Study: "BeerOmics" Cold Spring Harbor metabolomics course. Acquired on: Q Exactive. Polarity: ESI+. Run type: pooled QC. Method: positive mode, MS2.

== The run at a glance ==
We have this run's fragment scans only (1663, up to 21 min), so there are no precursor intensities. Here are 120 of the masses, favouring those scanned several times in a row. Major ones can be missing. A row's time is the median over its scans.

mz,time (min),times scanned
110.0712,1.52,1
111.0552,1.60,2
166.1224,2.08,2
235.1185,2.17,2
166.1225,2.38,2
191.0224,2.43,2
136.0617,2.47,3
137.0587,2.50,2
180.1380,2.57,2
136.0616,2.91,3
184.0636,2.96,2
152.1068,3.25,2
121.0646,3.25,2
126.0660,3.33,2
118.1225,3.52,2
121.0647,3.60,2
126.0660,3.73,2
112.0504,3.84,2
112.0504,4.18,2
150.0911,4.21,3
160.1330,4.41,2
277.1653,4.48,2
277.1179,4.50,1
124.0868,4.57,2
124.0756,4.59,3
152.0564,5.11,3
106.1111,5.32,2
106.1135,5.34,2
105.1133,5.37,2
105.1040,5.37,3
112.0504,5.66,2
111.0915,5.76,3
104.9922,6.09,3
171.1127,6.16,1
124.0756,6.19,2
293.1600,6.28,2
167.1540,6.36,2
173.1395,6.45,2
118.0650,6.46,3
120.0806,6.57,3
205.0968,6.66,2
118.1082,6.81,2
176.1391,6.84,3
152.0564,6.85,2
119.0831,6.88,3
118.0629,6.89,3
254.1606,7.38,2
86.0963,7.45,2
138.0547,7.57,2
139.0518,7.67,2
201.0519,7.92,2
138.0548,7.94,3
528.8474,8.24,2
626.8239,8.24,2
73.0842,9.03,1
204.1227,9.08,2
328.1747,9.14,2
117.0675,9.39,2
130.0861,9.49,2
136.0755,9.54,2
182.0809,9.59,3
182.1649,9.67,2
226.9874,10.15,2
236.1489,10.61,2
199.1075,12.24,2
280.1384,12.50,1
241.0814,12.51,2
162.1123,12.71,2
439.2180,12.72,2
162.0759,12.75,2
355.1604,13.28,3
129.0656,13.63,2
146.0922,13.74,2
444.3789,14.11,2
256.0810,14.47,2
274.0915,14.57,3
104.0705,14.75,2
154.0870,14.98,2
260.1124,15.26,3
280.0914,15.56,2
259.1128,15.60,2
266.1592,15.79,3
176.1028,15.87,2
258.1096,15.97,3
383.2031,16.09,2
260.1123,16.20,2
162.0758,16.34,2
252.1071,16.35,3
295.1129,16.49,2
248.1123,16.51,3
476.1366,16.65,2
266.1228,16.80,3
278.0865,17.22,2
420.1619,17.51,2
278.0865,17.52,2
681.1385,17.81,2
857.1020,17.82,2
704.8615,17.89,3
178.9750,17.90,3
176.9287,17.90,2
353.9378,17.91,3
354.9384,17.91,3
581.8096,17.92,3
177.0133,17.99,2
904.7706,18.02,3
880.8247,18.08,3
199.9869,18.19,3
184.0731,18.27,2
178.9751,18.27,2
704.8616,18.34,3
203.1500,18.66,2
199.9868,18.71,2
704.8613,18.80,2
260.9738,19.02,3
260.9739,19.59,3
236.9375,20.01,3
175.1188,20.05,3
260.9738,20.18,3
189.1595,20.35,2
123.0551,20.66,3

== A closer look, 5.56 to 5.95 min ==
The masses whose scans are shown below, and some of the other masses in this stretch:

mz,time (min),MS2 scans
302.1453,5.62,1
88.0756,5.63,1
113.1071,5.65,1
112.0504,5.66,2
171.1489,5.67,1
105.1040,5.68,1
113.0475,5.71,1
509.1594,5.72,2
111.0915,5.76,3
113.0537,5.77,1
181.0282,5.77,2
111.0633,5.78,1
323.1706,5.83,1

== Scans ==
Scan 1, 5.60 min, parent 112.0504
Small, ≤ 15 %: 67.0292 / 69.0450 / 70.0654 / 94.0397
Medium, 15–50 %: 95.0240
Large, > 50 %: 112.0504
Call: Ion formula C4H6N3O+; adduct and structure open. Class: Diazines.
Annotated peaks:
  112.0504 C4H6N3O+ (precursor)
  95.0240 C4H3N2O+ (NH3 lost)
  94.0397 C4H4N3+ (H2O lost)
  69.0450 C3H5N2+ (HNCO lost)
  67.0292 C3H3N2+ (CH3NO lost)

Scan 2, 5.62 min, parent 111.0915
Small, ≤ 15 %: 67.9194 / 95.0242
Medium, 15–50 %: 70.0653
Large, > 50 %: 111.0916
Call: Ion formula C6H11N2+; adduct and structure open.
Annotated peaks:
  111.0916 C6H11N2+ (precursor)
  70.0653 C4H8N+ (C2H3N lost)

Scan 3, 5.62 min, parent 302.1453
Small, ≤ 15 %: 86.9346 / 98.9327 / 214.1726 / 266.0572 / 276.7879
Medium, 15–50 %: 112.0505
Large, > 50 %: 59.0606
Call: By mass alone: 112.0505 C4H6N3O+, 59.0606 C2H7N2+. Formula candidates: C11H20N5O5+ 0.46.

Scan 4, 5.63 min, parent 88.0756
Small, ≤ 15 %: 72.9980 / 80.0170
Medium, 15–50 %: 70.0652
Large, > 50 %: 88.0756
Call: C4H10NO+; most likely C4H9NO as [M+H]+. No structure assigned.
Annotated peaks:
  88.0756 C4H10NO+ (precursor)
  70.0652 C4H8N+ (H2O lost)
Structure candidates for C4H9NO [M+H]+, most likely first:
  2-(1-Aziridinyl)ethanol, OCCN1CC1 0.30
  3-aminobut-3-en-2-ol, C=C(N)C(C)O 0.05
  (1-methylaziridin-2-yl)methanol, CN1CC1CO 0.04
  none of these 0.61

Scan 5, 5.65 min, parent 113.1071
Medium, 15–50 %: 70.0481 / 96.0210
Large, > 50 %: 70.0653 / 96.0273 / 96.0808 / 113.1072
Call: C6H13N2+; most likely C6H12N2 as [M+H]+. No structure assigned.

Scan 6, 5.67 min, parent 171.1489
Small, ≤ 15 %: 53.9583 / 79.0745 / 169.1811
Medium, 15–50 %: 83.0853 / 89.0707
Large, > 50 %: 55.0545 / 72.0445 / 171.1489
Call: [M+H]+ of C9H18N2O, probably 3-Cyclohexyl-1,1-dimethylurea, CN(C)C(=O)NC1CCCCC1.
Annotated peaks:
  171.1489 C9H19N2O+ (precursor)
  89.0707 C3H9N2O+ (C6H10 lost)
  83.0853 C6H11+ (*C1CCCCC1)
  72.0445 C3H6NO+ (C6H13N lost)
  55.0545 C4H7+
Structure candidates for C9H18N2O [M+H]+, most likely first:
  3-Cyclohexyl-1,1-dimethylurea, CN(C)C(=O)NC1CCCCC1 0.71
  none of these 0.29

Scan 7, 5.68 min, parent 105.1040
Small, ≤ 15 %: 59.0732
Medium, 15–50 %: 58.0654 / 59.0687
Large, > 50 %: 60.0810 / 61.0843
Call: By mass alone: 60.0810 C3H10N+, 58.0654 C3H8N+.

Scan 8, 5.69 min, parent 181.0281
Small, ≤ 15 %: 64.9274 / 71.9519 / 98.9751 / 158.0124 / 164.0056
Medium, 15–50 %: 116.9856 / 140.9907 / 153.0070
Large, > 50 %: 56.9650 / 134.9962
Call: Probably not a sample metabolite as such: calcium adduct ion, CaC6H9N2O2+.

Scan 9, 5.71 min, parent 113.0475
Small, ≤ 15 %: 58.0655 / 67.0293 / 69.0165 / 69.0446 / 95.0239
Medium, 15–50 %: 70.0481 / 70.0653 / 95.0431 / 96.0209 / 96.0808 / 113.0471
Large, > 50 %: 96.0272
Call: Mass differences fit NH3 to 96.0209. By mass alone: 69.0446 C3H5N2+, 67.0293 C3H3N2+.

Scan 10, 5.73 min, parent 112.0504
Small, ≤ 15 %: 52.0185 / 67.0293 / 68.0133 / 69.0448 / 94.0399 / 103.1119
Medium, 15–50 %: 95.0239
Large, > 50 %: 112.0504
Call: Level 2: Cytosine | C4H5N3O | [M+H]+ | n1ccc(=N)[nH]c1O. (Diazines).
Annotated peaks:
  112.0504 C4H6N3O+ (precursor)
  95.0239 C4H3N2O+ (NH3 lost)
  94.0399 C4H4N3+ (H2O lost)
  69.0448 C3H5N2+ (HNCO lost)
  68.0133 C3H2NO+ (CH4N2 lost)
  67.0293 C3H3N2+ (CH3NO lost)
  52.0185 C3H2N+ (CH4N2O lost)

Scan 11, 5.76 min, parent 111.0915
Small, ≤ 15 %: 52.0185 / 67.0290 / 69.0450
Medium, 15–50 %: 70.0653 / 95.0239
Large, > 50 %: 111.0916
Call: Ion formula C6H11N2+; adduct and structure open.
Annotated peaks:
  111.0916 C6H11N2+ (precursor)
  70.0653 C4H8N+ (C2H3N lost)
  69.0450 C3H5N2+ (C3H6 lost)
  67.0290 C3H3N2+ (C3H8 lost)
  52.0185 C3H2N+ (C3H9N lost)

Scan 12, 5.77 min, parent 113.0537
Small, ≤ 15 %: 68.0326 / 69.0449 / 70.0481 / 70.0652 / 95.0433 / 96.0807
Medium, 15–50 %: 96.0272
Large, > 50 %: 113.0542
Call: Ion formula C4H6N3O+; adduct and structure open. The selected precursor is its M+1 isotope peak.

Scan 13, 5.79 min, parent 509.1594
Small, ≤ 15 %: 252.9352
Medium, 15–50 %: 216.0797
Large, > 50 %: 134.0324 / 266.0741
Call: Tentative composition C18H26N6NaO10+.
Annotated peaks:
  266.0741 C9H13N3NaO5+
  134.0324 C4H5N3NaO+

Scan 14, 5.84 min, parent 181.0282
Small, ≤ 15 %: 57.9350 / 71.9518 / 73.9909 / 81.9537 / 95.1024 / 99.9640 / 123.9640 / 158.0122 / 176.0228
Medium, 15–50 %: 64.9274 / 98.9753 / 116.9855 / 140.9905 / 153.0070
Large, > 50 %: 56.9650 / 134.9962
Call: Probably not a sample metabolite as such: calcium adduct ion, CaC6H9N2O2+.

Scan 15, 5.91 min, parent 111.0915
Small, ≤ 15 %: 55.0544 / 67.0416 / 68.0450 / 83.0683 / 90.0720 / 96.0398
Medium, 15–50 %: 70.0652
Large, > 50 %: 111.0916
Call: Ion formula C6H11N2+; adduct and structure open.
Annotated peaks:
  111.0916 C6H11N2+ (precursor)
  70.0652 C4H8N+ (C2H3N lost)
  55.0544 C4H7+ (C2H4N2 lost)

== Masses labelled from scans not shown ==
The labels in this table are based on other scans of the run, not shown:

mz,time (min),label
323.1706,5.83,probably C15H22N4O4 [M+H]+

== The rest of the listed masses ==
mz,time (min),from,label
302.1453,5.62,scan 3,unlabelled
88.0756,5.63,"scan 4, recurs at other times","probably C4H9NO [M+H]+ (perhaps background, or a peak's tail)"
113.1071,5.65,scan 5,probably C6H12N2 [M+H]+
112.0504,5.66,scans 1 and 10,"putatively Cytosine, C4H5N3O [M+H]+"
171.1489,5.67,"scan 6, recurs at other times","likely 3-Cyclohexyl-1,1-dimethylurea, C9H18N2O [M+H]+ (perhaps background, or a peak's tail)"
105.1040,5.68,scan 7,unlabelled
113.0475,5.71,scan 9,unlabelled
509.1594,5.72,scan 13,tentatively C18H26N6NaO10+
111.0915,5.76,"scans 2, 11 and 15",C6H11N2+
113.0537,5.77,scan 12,perhaps an isotope peak of C4H6N3O+
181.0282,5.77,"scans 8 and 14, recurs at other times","probably a calcium adduct ion (perhaps background, or a peak's tail)"
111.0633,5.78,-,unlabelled